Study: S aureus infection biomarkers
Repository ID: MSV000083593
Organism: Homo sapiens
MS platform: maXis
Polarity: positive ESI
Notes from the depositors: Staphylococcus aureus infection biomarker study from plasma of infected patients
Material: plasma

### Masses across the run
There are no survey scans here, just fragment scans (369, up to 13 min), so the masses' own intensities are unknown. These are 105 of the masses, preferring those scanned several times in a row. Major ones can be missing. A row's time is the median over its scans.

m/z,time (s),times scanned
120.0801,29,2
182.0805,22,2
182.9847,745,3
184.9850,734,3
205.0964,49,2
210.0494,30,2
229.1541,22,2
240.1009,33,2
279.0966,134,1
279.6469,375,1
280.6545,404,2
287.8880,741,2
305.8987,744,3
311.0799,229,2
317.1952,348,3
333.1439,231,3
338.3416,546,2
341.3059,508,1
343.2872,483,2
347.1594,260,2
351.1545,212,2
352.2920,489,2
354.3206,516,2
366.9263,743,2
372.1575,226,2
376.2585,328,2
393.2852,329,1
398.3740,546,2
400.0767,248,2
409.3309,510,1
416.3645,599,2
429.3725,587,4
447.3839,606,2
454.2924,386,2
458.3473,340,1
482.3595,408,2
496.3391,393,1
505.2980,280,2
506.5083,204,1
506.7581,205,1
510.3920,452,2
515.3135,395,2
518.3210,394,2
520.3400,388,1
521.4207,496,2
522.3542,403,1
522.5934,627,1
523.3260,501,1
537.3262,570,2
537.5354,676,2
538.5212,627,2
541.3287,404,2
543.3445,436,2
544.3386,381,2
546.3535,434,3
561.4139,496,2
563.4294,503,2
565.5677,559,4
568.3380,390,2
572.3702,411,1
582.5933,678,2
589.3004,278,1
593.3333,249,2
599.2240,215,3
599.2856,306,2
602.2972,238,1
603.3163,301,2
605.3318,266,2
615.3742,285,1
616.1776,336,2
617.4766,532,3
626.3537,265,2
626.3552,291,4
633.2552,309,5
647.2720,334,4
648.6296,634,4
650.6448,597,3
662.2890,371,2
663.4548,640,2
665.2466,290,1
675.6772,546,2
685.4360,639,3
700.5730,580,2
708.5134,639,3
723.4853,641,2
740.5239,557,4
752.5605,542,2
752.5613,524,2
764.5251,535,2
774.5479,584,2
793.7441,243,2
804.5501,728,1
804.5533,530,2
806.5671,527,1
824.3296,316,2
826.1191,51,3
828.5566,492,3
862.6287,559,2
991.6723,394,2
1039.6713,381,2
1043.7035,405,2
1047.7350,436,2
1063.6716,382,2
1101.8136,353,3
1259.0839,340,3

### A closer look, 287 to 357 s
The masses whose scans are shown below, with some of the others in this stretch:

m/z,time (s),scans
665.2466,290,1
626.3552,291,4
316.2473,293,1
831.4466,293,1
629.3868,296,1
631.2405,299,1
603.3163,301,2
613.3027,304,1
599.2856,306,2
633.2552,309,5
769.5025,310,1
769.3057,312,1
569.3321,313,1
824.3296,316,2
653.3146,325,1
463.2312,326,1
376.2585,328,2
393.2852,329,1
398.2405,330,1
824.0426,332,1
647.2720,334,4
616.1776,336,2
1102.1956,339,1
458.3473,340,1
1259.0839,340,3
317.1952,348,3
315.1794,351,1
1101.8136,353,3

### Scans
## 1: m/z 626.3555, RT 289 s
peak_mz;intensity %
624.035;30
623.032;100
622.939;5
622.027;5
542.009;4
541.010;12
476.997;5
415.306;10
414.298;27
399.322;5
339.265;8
C32H52NO11+; most likely C32H51NO11 as [M+H]+. No structure assigned. Much of the strong signal is not assigned to this ion.

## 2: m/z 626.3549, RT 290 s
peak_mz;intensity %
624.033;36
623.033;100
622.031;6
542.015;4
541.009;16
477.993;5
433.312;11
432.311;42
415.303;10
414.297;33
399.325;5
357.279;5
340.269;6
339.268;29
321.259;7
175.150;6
C32H52NO11+; most likely C32H51NO11 as [M+H]+. No structure assigned. Much of the strong signal is not assigned to this ion.

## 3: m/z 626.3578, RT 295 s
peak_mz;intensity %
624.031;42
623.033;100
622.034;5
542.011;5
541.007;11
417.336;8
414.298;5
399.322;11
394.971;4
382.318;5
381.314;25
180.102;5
Best ion formula, uncertain: C32H52NO11+. Much of the strong signal is not assigned to this ion.

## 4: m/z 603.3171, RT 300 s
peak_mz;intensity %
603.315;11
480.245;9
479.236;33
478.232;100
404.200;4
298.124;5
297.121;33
C34H43N4O6+; most likely C34H42N4O6 as [M+H]+. No structure assigned. (p = 0.87). Class: Tetrapyrroles and derivatives.
Chance of each structure for C34H42N4O6 [M+H]+:
0.16 C=CC1=C(C)C(Cc2[nH]c(C=C3N=C(CC4NC(=O)C(C)C4=CC)C(C)=C3CCC(=O)O)c(CCC(=O)OC)c2C)NC1=O
0.84 something else
Annotated peaks:
m/z 297.121 C17H17N2O3+
m/z 480.245 C27H34N3O5+ loss of C7H9NO
m/z 603.315 precursor

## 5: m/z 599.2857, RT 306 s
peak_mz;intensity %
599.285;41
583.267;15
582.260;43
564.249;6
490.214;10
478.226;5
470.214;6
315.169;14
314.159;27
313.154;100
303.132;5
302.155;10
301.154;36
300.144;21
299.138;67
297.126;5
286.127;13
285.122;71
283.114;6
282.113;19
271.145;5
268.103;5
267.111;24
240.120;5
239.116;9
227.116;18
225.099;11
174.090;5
Tentatively C=CC1=C(C)C(=Cc2[nH]c(Cc3[nH]c(C=C4NC(=O)C(C)=C4C=C)c(C)c3CCC(=O)O)c(CCC(=O)OC)c2C)NC1=O or a related isomer (C34H38N4O6, [M+H]+). (p = 0.51). Class: Tetrapyrroles and derivatives.
Chance of each structure for C34H38N4O6 [M+H]+:
0.10 C=CC1=C(C)C(=Cc2[nH]c(Cc3[nH]c(C=C4NC(=O)C(C)=C4C=C)c(C)c3CCC(=O)O)c(CCC(=O)OC)c2C)NC1=O
0.04 C=CC1=C(C)C(=O)NC1=Cc1[nH]c(Cc2[nH]c(C=C3NC(=O)C(C)=C3C=C)c(C)c2CCC(=O)OC)c(CCC(=O)O)c1C
0.86 something else
Annotated peaks:
m/z 174.090 C11H12NO+
m/z 225.099 C11H15NO4+•
m/z 227.116 C14H15N2O+
m/z 239.116 C15H15N2O+
m/z 267.111 C16H15N2O2+
m/z 282.113 C17H16NO3+
m/z 285.122 C16H17N2O3+
m/z 297.126 C22H17O+
m/z 299.138 C17H19N2O3+
m/z 301.154 C17H21N2O3+
m/z 303.132 C16H19N2O4+
m/z 313.154 C18H21N2O3+
m/z 315.169 C18H23N2O3+
m/z 490.214 C31H28N3O3+
m/z 564.249 C34H34N3O5+ loss of H2O + NH3
m/z 582.260 C34H36N3O6+ loss of NH3
m/z 583.267 C34H37N3O6+•
m/z 599.285 precursor

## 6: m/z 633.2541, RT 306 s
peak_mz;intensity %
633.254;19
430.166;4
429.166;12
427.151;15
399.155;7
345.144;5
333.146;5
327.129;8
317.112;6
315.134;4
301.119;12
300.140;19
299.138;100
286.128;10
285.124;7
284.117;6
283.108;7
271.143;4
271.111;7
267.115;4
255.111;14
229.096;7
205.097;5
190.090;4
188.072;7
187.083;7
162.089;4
Best ion formula, uncertain: C33H37N4O9+. (p = 0.66).
Annotated peaks:
m/z 205.097 C11H13N2O2+
m/z 229.096 C13H13N2O2+
m/z 255.111 C15H15N2O2+
m/z 267.115 C21H15+
m/z 271.143 C16H19N2O2+
m/z 284.117 C19H14N3+
m/z 285.124 C16H17N2O3+
m/z 286.128 C13H20NO6+
m/z 299.138 C17H19N2O3+
m/z 317.112 C16H17N2O5+
m/z 327.129 C13H19N4O6+
m/z 345.144 C18H21N2O5+
m/z 430.166 C26H24NO5+
m/z 633.254 precursor

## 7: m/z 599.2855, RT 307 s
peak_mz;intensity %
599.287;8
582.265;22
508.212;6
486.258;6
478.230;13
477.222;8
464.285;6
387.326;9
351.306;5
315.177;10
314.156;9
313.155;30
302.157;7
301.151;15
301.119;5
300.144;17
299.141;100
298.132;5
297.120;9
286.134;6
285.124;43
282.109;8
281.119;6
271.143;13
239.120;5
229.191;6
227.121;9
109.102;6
Tentatively C=CC1=C(C)C(=Cc2[nH]c(Cc3[nH]c(C=C4NC(=O)C(C)=C4C=C)c(C)c3CCC(=O)O)c(CCC(=O)OC)c2C)NC1=O or a related isomer (C34H38N4O6, [M+H]+). (p = 0.50). Class: Tetrapyrroles and derivatives.
Chance of each structure for C34H38N4O6 [M+H]+:
0.10 C=CC1=C(C)C(=Cc2[nH]c(Cc3[nH]c(C=C4NC(=O)C(C)=C4C=C)c(C)c3CCC(=O)O)c(CCC(=O)OC)c2C)NC1=O
0.04 C=CC1=C(C)C(=O)NC1=Cc1[nH]c(Cc2[nH]c(C=C3NC(=O)C(C)=C3C=C)c(C)c2CCC(=O)OC)c(CCC(=O)O)c1C
0.86 something else
Annotated peaks:
m/z 109.102 C8H13+
m/z 229.191 C12H25N2O2+
m/z 271.143 C16H19N2O2+
m/z 286.134 C19H16N3+
m/z 298.132 C20H16N3+
m/z 299.141 C22H19O+
m/z 313.155 C18H21N2O3+
m/z 315.177 C16H27O6+
m/z 477.222 C29H33O6+ loss of C5H6N4
m/z 478.230 C27H32N3O5+ loss of C7H7NO
m/z 508.212 C32H30NO5+ loss of C2H9N3O
m/z 599.287 precursor

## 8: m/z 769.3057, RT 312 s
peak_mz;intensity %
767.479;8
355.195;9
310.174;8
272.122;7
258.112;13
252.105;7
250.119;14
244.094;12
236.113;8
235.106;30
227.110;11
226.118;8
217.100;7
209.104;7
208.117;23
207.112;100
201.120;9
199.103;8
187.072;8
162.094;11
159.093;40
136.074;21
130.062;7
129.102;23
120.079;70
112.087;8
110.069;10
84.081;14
Small ions: 84.081 C5H10N+.

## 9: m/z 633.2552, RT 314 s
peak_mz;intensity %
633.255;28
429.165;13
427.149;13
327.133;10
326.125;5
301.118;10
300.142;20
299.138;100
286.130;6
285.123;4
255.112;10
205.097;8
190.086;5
Best ion formula, uncertain: C33H37N4O9+. (p = 0.66).
Annotated peaks:
m/z 190.086 C11H12NO2+
m/z 205.097 C11H13N2O2+
m/z 255.112 C15H15N2O2+
m/z 285.123 C16H17N2O3+
m/z 299.138 C17H19N2O3+
m/z 301.118 C16H17N2O4+
m/z 327.133 C18H19N2O4+
m/z 633.255 precursor

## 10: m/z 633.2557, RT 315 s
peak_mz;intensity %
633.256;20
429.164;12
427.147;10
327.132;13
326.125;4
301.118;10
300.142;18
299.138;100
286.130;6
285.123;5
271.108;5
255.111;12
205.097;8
Best ion formula, uncertain: C33H37N4O9+. (p = 0.66).
Annotated peaks:
m/z 205.097 C11H13N2O2+
m/z 255.111 C15H15N2O2+
m/z 271.108 C15H15N2O3+
m/z 285.123 C16H17N2O3+
m/z 299.138 C17H19N2O3+
m/z 301.118 C16H17N2O4+
m/z 326.125 C21H16N3O+
m/z 327.132 C18H19N2O4+
m/z 633.256 precursor

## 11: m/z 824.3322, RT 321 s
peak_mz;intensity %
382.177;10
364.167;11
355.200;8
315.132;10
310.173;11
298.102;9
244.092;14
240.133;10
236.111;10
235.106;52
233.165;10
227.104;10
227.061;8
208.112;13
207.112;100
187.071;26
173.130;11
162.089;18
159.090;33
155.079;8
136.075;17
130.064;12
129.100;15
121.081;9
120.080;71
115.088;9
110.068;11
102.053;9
Small ions: 102.053 C4H8NO2+.

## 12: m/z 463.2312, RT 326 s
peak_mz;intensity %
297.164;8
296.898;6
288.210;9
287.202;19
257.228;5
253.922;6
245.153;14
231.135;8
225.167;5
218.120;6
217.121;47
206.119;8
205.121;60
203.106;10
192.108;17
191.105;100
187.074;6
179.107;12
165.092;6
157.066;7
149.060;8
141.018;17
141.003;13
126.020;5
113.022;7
Best ion formula, uncertain: C25H35O8+. (p = 0.85).
Annotated peaks:
m/z 113.022 C5H5O3+
m/z 141.018 C6H5O4+
m/z 179.107 C11H15O2+
m/z 187.074 C12H11O2+
m/z 191.105 C12H15O2+
m/z 203.106 C13H15O2+
m/z 205.121 C13H17O2+
m/z 217.121 C14H17O2+
m/z 231.135 C15H19O2+
m/z 245.153 C16H21O2+
m/z 297.164 C23H21+

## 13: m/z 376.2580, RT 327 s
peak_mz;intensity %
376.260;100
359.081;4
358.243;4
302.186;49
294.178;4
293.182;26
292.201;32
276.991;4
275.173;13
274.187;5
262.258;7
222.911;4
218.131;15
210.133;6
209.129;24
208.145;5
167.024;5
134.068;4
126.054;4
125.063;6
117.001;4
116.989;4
Tentatively CC(C)(C)C(=O)Nc1cc(NC(=O)C(C)(C)C)cc(NC(=O)C(C)(C)C)c1 (C21H33N3O3, [M+H]+). (p = 0.67). Class: Benzene and substituted derivatives.
Chance of each structure for C21H33N3O3 [M+H]+:
0.67 CC(C)(C)C(=O)Nc1cc(NC(=O)C(C)(C)C)cc(NC(=O)C(C)(C)C)c1
0.33 something else
Annotated peaks:
m/z 126.054 C6H8NO2+
m/z 209.129 C11H17N2O2+ loss of C10H17NO
m/z 218.131 C14H18O2+•
m/z 275.173 C16H23N2O2+ loss of C5H11NO
m/z 292.201 C16H26N3O2+ loss of C5H8O
m/z 294.178 C15H24N3O3+ loss of C6H10
m/z 376.260 precursor

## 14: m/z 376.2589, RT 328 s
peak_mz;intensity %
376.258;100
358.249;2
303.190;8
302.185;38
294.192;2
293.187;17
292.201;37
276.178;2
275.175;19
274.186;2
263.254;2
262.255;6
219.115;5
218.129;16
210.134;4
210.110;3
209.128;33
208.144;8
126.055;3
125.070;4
[M+H]+ of C21H33N3O3, probably CC(C)(C)C(=O)Nc1cc(NC(=O)C(C)(C)C)cc(NC(=O)C(C)(C)C)c1. (p = 0.70). Class: Benzene and substituted derivatives.
Chance of each structure for C21H33N3O3 [M+H]+:
0.70 CC(C)(C)C(=O)Nc1cc(NC(=O)C(C)(C)C)cc(NC(=O)C(C)(C)C)c1
0.30 something else
Annotated peaks:
m/z 125.070 C6H9N2O+
m/z 126.055 C6H8NO2+
m/z 208.144 C11H18N3O+ loss of C10H16O2
m/z 209.128 C11H17N2O2+ loss of C10H17NO
m/z 210.134 C11H18N2O2+•
m/z 275.175 C16H23N2O2+ loss of C5H11NO
m/z 292.201 C16H26N3O2+ loss of C5H8O
m/z 302.185 C17H24N3O2+ loss of C4H10O
m/z 358.249 C21H32N3O2+ loss of H2O
m/z 376.258 precursor

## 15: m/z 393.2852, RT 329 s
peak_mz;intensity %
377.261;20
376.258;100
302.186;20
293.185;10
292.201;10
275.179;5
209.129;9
Comes out with scan 14, and together they fit one molecule, C21H33N3O3, as [M+H]+ there and [M+NH4]+ here. Tentatively CC(C)(C)C(=O)Nc1cc(NC(=O)C(C)(C)C)cc(NC(=O)C(C)(C)C)c1 (C21H33N3O3, [M+NH4]+). (p = 0.67).
Chance of each structure for C21H33N3O3 [M+NH4]+:
0.67 CC(C)(C)C(=O)Nc1cc(NC(=O)C(C)(C)C)cc(NC(=O)C(C)(C)C)c1
0.05 N-[3,5-bis(2-methylbutanoylamino)phenyl]-2-methylbutanamide, CCC(C)C(=O)Nc1cc(NC(=O)C(C)CC)cc(NC(=O)C(C)CC)c1
0.28 something else
Annotated peaks:
m/z 209.129 C11H17N2O2+ loss of C10H20N2O
m/z 292.201 C16H26N3O2+ loss of C5H11NO
m/z 293.185 C16H25N2O3+ loss of C5H12N2
m/z 302.186 C19H26O3+•
m/z 376.258 C21H34N3O3+ loss of NH3

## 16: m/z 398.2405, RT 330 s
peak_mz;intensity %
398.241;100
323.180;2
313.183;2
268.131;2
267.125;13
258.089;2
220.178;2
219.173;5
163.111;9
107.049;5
Comes out with scan 14, and together they fit one molecule, C21H33N3O3, as [M+H]+ there and [M+Na]+ here. The ion is then C21H33N3NaO3+.
Annotated peaks:
m/z 107.049 C7H7O+
m/z 163.111 C11H15O+
m/z 219.173 C15H23O+ loss of C6H10N3NaO2
m/z 268.131 C15H19NNaO2+ loss of C6H14N2O
m/z 398.241 precursor

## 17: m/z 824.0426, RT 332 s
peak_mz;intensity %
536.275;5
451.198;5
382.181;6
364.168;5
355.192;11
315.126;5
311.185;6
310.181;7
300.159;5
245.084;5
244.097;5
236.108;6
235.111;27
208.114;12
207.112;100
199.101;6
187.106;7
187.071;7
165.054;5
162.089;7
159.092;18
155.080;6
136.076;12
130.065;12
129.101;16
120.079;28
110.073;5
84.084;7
Small ions: 136.076 C8H10NO+, 130.065 C9H8N+.

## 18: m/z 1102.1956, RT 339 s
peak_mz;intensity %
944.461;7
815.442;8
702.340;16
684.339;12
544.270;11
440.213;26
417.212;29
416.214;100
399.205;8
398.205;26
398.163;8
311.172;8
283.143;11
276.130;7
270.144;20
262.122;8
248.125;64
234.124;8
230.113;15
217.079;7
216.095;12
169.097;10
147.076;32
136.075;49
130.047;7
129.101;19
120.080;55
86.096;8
Small ions: 120.080 C8H10N+, 86.096 C5H12N+. Commonly read as 120.080 (phenylalanine immonium), though other structures fit.

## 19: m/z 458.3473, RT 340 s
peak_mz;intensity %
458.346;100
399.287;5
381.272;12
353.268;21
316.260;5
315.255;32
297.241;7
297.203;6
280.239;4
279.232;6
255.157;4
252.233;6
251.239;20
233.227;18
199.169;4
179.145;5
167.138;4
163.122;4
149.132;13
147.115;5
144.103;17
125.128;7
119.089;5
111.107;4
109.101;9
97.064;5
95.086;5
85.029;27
The ion is C25H48NO6+. (p = 0.98).
Annotated peaks:
m/z 85.029 C4H5O2+
m/z 95.086 C7H11+
m/z 97.064 C6H9O+
m/z 109.101 C8H13+
m/z 147.115 C11H15+
m/z 149.132 C11H17+
m/z 199.169 C12H23O2+
m/z 233.227 C17H29+
m/z 255.157 C14H23O4+
m/z 279.232 C18H31O2+ loss of C7H17NO4
m/z 297.203 C17H29O4+ loss of C8H19NO2
m/z 297.241 C18H33O3+ loss of C7H15NO3
m/z 353.268 C21H37O4+ loss of C4H11NO2
m/z 458.346 precursor

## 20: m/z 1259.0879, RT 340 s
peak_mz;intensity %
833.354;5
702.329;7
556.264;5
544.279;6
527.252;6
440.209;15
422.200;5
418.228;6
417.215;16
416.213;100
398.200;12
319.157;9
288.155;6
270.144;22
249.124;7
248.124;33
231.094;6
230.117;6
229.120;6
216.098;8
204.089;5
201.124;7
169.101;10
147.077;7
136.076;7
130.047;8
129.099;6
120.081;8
Small ions: 169.101 C13H13+, 136.076 C8H10NO+, 120.081 C8H10N+.

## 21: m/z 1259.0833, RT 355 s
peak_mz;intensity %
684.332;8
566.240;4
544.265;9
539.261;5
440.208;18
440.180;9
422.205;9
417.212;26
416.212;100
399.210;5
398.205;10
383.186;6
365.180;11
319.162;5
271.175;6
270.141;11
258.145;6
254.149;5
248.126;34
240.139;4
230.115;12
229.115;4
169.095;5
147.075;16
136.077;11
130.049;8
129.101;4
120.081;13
Small ions: 147.075 C5H11N2O3+, 130.049 C5H8NO3+, 120.081 C8H10N+.

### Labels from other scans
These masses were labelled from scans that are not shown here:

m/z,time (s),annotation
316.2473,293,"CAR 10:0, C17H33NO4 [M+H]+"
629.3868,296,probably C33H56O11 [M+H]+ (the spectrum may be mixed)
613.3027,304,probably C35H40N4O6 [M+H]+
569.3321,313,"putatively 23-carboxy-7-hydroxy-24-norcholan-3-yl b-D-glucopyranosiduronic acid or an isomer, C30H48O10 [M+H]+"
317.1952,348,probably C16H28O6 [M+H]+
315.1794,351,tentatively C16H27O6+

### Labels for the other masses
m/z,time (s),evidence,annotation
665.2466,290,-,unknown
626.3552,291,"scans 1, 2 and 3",probably C32H51NO11 [M+H]+ (the spectrum may be mixed)
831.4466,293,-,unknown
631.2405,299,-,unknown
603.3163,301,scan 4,probably C34H42N4O6 [M+H]+
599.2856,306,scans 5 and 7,"tentatively C=CC1=C(C)C(=Cc2[nH]c(Cc3[nH]c(C=C4NC(=O)C(C)=C4C=C)c(C)c3CCC(=O)O)c(CCC(=O)OC)c2C)NC1=O or an isomer, C34H38N4O6 [M+H]+"
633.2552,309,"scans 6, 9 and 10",tentatively C33H37N4O9+
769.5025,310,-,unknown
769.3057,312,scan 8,unknown
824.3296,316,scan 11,unknown
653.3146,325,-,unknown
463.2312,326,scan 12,tentatively C25H35O8+
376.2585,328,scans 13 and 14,"likely CC(C)(C)C(=O)Nc1cc(NC(=O)C(C)(C)C)cc(NC(=O)C(C)(C)C)c1, C21H33N3O3 [M+H]+, usually a lab contaminant"
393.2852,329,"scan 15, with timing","probably [M+NH4]+ of the molecule that gives 376.2585 (C21H33N3O3), usually a lab contaminant"
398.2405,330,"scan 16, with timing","probably [M+Na]+ of the molecule that gives 376.2585 (C21H33N3O3), usually a lab contaminant"
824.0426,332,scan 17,unknown
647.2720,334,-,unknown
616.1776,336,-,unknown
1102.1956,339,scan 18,unknown
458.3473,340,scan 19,C25H48NO6+
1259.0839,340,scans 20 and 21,unknown
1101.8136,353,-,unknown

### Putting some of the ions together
- At 328 s, 3 masses probably come from one molecule, likely CC(C)(C)C(=O)Nc1cc(NC(=O)C(C)(C)C)cc(NC(=O)C(C)(C)C)c1 (C21H33N3O3), usually a lab contaminant: 376.2585 [M+H]+, 398.2405 [M+Na]+ and 393.2852 [M+NH4]+.